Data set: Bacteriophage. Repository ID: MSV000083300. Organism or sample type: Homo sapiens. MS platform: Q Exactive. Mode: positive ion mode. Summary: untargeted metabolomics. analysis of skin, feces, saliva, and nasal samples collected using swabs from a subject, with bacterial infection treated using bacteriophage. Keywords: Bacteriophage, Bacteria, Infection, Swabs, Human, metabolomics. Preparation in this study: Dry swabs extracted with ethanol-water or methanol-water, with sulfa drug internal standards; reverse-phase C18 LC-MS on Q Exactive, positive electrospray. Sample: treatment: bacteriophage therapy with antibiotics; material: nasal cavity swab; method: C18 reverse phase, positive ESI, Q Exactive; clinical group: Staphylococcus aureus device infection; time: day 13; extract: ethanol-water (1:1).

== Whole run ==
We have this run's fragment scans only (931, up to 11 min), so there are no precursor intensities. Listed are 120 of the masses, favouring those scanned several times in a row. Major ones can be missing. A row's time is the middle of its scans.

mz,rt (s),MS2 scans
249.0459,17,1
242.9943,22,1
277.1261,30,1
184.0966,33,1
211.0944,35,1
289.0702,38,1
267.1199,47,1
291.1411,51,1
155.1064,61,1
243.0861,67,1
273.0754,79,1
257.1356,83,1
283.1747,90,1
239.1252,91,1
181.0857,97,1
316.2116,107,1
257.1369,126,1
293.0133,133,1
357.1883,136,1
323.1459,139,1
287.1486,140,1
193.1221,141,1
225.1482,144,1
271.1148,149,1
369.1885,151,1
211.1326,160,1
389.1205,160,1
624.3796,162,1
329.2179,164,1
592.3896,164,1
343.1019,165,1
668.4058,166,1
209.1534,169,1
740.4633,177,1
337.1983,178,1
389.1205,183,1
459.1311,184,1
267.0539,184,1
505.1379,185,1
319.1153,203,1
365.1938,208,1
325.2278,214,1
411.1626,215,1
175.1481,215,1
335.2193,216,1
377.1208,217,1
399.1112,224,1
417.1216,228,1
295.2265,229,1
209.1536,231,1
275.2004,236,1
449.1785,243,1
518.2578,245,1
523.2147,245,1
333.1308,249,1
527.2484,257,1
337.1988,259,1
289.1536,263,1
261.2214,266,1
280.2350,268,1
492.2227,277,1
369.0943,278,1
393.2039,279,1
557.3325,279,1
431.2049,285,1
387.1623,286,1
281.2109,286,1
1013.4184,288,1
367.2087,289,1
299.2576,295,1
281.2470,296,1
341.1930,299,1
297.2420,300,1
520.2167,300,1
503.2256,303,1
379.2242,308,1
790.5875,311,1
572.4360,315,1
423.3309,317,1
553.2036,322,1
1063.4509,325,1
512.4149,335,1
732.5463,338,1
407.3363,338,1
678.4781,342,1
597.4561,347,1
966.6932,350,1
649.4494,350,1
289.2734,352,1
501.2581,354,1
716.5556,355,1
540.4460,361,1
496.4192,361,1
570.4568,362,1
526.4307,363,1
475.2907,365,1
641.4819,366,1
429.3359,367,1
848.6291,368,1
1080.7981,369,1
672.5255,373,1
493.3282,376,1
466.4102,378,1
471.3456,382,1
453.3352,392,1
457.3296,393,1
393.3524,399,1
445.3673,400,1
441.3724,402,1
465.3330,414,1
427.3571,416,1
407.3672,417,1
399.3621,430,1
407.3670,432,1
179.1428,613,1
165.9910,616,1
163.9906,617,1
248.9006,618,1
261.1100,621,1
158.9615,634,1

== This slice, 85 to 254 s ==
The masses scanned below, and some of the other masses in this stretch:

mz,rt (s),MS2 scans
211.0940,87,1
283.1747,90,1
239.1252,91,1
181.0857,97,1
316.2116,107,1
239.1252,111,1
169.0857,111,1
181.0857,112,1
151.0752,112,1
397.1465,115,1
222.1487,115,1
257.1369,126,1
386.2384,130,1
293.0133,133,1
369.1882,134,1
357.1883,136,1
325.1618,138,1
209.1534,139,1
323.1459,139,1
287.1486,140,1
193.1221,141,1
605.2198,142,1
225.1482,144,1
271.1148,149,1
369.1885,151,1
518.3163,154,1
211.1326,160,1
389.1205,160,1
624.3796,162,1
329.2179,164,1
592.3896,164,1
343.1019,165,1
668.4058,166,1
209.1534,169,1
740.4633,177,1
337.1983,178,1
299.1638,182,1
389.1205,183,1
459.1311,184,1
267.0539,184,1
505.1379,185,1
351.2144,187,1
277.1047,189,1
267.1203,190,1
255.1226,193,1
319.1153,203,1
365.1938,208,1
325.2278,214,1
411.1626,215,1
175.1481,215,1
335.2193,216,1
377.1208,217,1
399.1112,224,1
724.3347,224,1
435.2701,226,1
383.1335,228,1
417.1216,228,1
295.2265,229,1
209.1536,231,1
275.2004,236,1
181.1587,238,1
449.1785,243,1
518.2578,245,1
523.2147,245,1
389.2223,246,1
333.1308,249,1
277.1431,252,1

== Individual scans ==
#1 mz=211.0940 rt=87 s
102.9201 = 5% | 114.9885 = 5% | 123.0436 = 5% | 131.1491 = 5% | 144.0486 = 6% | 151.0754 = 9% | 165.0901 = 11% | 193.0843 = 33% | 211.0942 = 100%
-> Fragments: 193.0843 C9H14NaO3+, 151.0754 C9H11O2+, 123.0436 C7H7O2+. Composition C9H16NaO4+; not identified further.

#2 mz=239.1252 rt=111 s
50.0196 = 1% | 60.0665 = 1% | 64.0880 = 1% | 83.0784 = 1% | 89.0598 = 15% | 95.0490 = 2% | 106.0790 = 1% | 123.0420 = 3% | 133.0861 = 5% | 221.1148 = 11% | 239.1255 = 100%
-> Fragment formulas: 221.1148 C11H18NaO3+, 133.0861 C6H13O3+, 123.0420 C5H8NaO2+, 89.0598 C4H9O2+. C11H20NaO4+; most likely C11H20O4 as [M+Na]+. No structure assigned.

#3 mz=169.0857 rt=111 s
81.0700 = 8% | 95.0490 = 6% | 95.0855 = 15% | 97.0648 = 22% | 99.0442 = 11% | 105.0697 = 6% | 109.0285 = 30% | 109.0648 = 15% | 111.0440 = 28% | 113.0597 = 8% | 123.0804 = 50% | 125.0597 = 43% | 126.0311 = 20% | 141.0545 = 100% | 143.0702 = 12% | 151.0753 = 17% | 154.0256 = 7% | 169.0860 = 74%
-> Composition C9H13O3+; not identified further.

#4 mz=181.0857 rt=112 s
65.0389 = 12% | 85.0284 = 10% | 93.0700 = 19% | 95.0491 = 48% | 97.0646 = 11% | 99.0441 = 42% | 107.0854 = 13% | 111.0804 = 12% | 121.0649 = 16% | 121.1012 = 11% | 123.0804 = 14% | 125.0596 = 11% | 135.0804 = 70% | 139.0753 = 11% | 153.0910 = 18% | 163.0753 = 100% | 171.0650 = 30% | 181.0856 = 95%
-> Composition C10H13O3+; not identified further.

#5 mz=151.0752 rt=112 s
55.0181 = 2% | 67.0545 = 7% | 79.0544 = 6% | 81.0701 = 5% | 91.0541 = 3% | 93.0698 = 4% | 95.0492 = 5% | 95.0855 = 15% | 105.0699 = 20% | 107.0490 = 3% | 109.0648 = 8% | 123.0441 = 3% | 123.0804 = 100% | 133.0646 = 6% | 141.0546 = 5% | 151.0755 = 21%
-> Fragments: 133.0646 C9H9O+, 123.0804 C8H11O+, 109.0648 C7H9O+, 105.0699 C8H9+, 95.0855 C7H11+, 67.0545 C5H7+. Composition C9H11O2+; not identified further.

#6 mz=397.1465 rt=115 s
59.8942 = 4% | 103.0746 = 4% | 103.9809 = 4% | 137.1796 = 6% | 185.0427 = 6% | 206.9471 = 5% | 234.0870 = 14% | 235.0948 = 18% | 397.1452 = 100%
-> C17H26NaO9+; most likely C17H26O9 as [M+Na]+. No structure assigned. Class: Organooxygen compounds.
Possible structures for C17H26O9 [M+Na]+ (probability):
  Dihydrosyringin, COc1cc(CCCO)cc(OC)c1OC1OC(CO)C(O)C(O)C1O: 53%
  something else: 47%

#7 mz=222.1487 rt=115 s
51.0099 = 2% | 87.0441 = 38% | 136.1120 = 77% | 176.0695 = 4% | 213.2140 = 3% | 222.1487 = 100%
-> Fragment formulas: 136.1120 C9H14N+, 87.0441 C4H7O2+. Composition C13H20NO2+; not identified further.

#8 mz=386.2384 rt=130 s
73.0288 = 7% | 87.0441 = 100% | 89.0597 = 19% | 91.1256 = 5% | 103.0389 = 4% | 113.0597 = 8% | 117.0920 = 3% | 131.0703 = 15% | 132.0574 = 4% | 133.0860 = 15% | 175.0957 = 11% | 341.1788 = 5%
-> Peaks explained: 133.0860 C6H13O3+, 131.0703 C6H11O3+, 89.0597 C4H9O2+, 87.0441 C4H7O2+. C16H36NO9+; most likely C16H32O9 as [M+NH4]+. No structure assigned.
Possible structures for C16H32O9 [M+NH4]+ (probability):
  CC(=O)OCCOCCOCCOCCOCCOCCOCCO (in silico): 7%
  COC(=O)CCOCCOCCOCCOCCOCCOCCO: 3%
  something else: 90%

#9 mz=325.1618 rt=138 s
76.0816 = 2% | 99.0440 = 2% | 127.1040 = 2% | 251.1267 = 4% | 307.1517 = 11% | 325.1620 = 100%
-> Assigned product ions: 307.1517 C15H24NaO5+, 99.0440 C5H7O2+. Composition C15H26NaO6+; not identified further.

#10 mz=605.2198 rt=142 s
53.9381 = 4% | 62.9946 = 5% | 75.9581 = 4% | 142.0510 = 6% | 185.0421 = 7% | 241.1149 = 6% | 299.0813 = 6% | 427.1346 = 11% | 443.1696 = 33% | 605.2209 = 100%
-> Fragment formulas: 443.1696 C24H27O8+, 427.1346 C21H24NaO8+, 185.0421 C6H10NaO5+. Composition C28H38NaO13+; not identified further.
Possible structures for C28H38O13 [M+Na]+ (probability):
  Tortoside B (Manglieside E), COc1cc(C2OCC(Cc3cc(OC)c(OC4OC(CO)C(O)C(O)C4O)c(OC)c3)C2CO)cc(OC)c1O: 22%
  5,5'-Dimethoxylariciresinol 4-O-glucoside, COc1cc(CC2COC(c3cc(OC)c(OC4OC(CO)C(O)C(O)C4O)c(OC)c3)C2CO)cc(OC)c1O: 19%
  COc1cc(C2c3cc(OC)c(OC)c(O)c3CC(CO)C2CO)cc(OC)c1OC1OC(CO)C(O)C(O)C1O: 9%
  COC(=O)C12C(C)=CCCC1C1(C)CC(C3=CC(OC)OC3=O)OC(=O)C1CC2OC1OC(CO)C(O)C(O)C1O: 4%
  something else: 46%

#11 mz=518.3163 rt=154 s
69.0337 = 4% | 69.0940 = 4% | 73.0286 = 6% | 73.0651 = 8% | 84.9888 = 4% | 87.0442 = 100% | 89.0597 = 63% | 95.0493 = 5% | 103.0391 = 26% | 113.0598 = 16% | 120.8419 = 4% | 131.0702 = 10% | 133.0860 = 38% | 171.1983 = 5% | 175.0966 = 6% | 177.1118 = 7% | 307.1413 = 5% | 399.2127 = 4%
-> Peaks explained: 133.0860 C6H13O3+, 131.0702 C6H11O3+, 113.0598 C6H9O2+, 103.0391 C4H7O3+, 89.0597 C4H9O2+, 87.0442 C4H7O2+. C22H48NO12+; most likely C22H44O12 as [M+NH4]+. No structure assigned.
Possible structures for C22H44O12 [M+NH4]+ (probability):
  CC(=O)OCCOCCOCCOCCOCCOCCOCCOCCOCCOCCO (in silico): 21%
  COC(=O)CCOCCOCCOCCOCCOCCOCCOCCOCCOCCO: 3%
  something else: 76%

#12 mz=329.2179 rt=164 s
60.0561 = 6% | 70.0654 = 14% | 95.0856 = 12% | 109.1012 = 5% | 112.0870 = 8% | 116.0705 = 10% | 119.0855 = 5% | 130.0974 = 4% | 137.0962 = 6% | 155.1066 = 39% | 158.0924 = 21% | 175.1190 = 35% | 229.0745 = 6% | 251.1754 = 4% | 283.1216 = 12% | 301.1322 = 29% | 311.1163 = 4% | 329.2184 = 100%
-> Peaks explained: 175.1190 C6H15N4O2+, 158.0924 C6H12N3O2+, 155.1066 C9H15O2+, 116.0705 C5H10NO2+, 95.0856 C7H11+, 70.0654 C4H8N+. C15H29N4O4+; most likely C15H28N4O4 as [M+H]+. No structure assigned.

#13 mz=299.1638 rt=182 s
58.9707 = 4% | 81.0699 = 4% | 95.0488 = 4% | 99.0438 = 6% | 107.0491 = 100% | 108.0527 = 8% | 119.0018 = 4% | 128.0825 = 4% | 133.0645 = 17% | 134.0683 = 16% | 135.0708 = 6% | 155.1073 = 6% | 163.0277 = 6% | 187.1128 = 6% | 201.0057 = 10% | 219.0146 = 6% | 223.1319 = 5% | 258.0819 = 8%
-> Fragment formulas: 223.1319 C13H19O3+, 155.1073 C9H15O2+, 133.0645 C9H9O+, 107.0491 C7H7O+, 99.0438 C5H7O2+. Composition C19H23O3+; not identified further.
Possible structures for C19H22O3 [M+H]+ (probability):
  1,7-bis(4-hydroxyphenyl)-(6E)-6-hepten-3-ol, Oc1ccc(C=CCCC(O)CCc2ccc(O)cc2)cc1: 13%
  something else: 87%

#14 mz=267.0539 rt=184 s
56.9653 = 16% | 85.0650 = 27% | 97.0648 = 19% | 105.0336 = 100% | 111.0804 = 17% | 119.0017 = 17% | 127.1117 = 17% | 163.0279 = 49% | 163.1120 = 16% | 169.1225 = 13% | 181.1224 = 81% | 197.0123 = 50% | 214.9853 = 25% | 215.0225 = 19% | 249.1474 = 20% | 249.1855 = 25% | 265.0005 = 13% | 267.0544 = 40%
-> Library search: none. No confident formula. Small ions: 127.1117 C8H15O+, 111.0804 C7H11O+, 97.0648 C6H9O+, 85.0650 C5H9O+.

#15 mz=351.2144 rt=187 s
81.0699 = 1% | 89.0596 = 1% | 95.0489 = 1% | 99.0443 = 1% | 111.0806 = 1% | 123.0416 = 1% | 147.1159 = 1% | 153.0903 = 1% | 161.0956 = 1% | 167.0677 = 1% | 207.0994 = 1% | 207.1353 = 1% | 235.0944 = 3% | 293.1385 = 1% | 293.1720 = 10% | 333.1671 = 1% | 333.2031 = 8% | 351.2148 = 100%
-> Fragment formulas: 333.2031 C18H30NaO4+, 293.1720 C15H26NaO4+. C18H32NaO5+; most likely C18H32O5 as [M+Na]+. No structure assigned.

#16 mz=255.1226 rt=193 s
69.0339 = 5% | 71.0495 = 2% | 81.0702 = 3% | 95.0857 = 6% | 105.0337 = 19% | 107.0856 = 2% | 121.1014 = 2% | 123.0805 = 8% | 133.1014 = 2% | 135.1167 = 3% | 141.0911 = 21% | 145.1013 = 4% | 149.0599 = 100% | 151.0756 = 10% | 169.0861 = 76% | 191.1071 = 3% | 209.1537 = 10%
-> Fragments: 169.0861 C9H13O3+, 149.0599 C9H9O2+, 141.0911 C8H13O2+, 105.0337 C7H5O+. C13H19O5+; most likely C13H18O5 as [M+H]+. No structure assigned.

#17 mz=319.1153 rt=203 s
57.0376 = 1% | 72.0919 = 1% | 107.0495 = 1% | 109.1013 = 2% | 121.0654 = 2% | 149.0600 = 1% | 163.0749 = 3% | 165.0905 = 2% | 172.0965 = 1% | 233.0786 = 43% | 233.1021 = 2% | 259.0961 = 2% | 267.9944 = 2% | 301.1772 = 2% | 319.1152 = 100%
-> Fragments: 233.1021 C10H17O6+, 233.0786 C11H14NaO4+, 163.0749 C10H11O2+, 121.0654 C8H9O+. C15H20NaO6+; most likely C15H20O6 as [M+Na]+. No structure assigned.
Possible structures for C15H20O6 [M+Na]+ (probability):
  C=C(C)C(=O)OC12CC3C(O)C(O)(C1)CC1(C2)OCOC31: 15%
  C=C(C)C(=O)OCC(COC(=O)C(=C)C)OC(=O)C(=C)C: 5%
  C=C(C)C(=O)OC(C)(C)C(=O)OC1CCC2CC1OC2=O: 3%
  something else: 77%

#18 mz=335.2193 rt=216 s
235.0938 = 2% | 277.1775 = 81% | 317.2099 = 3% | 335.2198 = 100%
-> Peaks explained: 317.2099 C18H30NaO3+, 277.1775 C15H26NaO3+. C18H32NaO4+; most likely C18H32O4 as [M+Na]+. No structure assigned.

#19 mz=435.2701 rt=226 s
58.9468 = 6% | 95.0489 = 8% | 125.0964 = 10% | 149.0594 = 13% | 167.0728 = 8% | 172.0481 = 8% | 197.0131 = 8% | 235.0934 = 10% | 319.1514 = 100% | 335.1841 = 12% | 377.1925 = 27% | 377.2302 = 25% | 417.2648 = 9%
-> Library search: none. No confident formula. Small ions: 125.0964 C8H13O+, 95.0489 C6H7O+.

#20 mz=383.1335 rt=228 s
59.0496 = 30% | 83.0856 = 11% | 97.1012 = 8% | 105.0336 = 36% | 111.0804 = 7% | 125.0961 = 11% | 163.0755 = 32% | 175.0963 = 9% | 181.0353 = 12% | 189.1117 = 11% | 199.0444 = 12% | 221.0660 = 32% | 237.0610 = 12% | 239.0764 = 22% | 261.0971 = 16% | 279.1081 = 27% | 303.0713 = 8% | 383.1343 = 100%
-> Peaks explained: 163.0755 C10H11O2+, 105.0336 C7H5O+. Formula only (level 4): C18H22O9, [M+H]+.

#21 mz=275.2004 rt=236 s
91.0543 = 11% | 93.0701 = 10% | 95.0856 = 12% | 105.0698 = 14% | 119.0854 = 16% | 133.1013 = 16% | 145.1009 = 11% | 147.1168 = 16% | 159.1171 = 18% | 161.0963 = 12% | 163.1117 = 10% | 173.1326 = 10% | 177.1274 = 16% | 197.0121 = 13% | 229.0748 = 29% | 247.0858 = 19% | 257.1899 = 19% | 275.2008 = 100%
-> Assigned product ions: 257.1899 C18H25O+, 159.1171 C12H15+. Composition C18H27O2+; not identified further.

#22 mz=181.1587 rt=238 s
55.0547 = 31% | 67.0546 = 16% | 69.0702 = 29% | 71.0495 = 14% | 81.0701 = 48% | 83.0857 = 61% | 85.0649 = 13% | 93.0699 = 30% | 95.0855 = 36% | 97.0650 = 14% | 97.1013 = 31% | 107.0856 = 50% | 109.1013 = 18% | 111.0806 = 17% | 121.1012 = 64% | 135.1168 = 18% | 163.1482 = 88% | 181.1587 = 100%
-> Assigned ions: 163.1482 C12H19+, 121.1012 C9H13+, 107.0856 C8H11+, 83.0857 C6H11+. Composition C12H21O+; not identified further.

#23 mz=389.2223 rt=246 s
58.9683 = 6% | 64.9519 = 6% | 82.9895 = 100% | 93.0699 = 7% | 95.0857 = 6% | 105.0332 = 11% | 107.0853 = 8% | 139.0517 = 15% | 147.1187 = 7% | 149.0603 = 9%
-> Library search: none. Tentative formulas, best first: C23H34O3P+ 0.71; C24H34ClO2+ 0.10. Assuming C23H34O3P+: fragment formulas: 139.0517 C4H12O3P+, 107.0853 C8H11+, 95.0857 C7H11+, 93.0699 C7H9+, 82.9895 H4O3P+.

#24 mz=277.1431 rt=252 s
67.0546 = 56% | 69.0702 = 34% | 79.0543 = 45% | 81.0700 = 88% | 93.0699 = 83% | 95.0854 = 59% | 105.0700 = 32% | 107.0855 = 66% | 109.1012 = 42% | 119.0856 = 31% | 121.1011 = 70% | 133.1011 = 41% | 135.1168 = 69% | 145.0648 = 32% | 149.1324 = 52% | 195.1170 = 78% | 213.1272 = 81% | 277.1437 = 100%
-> Assigned product ions: 213.1272 C15H17O+, 195.1170 C15H15+, 93.0699 C7H9+, 81.0700 C6H9+. Composition C16H21O4+; not identified further.

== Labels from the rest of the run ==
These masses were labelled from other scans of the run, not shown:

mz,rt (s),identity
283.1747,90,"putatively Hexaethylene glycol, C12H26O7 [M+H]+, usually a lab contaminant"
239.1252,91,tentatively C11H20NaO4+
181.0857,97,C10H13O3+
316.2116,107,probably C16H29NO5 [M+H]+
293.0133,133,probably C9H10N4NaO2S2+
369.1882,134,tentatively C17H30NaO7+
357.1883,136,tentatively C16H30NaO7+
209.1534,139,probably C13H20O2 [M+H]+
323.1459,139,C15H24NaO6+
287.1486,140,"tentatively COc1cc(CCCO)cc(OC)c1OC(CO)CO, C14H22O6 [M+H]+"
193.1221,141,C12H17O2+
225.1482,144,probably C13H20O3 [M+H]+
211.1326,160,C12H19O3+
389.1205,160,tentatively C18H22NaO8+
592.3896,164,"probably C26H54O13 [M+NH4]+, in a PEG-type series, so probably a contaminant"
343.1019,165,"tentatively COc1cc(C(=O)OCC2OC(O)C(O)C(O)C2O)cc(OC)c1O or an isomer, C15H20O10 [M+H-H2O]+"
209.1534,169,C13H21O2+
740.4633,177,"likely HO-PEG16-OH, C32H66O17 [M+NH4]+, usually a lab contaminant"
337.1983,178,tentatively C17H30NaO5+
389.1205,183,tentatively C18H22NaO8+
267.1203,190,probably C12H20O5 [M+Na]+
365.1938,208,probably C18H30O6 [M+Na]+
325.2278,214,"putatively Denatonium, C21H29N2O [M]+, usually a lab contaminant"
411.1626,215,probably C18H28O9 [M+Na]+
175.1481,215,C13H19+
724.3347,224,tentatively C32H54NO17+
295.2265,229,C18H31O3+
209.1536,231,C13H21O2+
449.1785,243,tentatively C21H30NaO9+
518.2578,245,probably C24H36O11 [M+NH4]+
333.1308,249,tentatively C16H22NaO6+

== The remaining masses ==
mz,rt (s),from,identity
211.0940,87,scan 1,C9H16NaO4+
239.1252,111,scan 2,probably C11H20O4 [M+Na]+
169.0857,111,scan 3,C9H13O3+
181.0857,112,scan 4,C10H13O3+
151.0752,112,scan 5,C9H11O2+
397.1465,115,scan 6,probably C17H26O9 [M+Na]+
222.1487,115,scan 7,C13H20NO2+
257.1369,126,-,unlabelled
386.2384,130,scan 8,probably C16H32O9 [M+NH4]+
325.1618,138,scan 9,C15H26NaO6+
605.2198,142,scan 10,C28H38NaO13+
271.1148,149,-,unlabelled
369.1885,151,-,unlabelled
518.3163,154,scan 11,probably C22H44O12 [M+NH4]+
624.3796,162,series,"likely an ethoxylated polymer, in a series 44.026 Da apart in neutral mass"
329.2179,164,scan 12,probably C15H28N4O4 [M+H]+
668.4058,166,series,"likely an ethoxylated polymer, in a series 44.026 Da apart in neutral mass"
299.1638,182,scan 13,C19H23O3+
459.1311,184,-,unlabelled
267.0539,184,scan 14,unlabelled
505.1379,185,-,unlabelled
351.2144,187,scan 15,probably C18H32O5 [M+Na]+
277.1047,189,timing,probably [M+Na]+ of the molecule that gives 255.1226 (C13H18O5)
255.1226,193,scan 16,probably C13H18O5 [M+H]+
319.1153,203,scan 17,probably C15H20O6 [M+Na]+
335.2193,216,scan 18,probably C18H32O4 [M+Na]+
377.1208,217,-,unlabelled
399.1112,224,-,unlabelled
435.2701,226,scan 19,unlabelled
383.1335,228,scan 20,probably C18H22O9 [M+H]+
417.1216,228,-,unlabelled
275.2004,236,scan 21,C18H27O2+
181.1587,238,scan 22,C12H21O+
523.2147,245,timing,probably [M+Na]+ of the molecule that gives 518.2578 (C24H36O11)
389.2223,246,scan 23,unlabelled
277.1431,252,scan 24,C16H21O4+

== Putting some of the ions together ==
- At 193 s, 2 masses probably come from one molecule, C13H18O5: 255.1226 [M+H]+ and 277.1047 [M+Na]+.
- At 245 s, 2 masses probably come from one molecule, C24H36O11: 518.2578 [M+NH4]+ and 523.2147 [M+Na]+.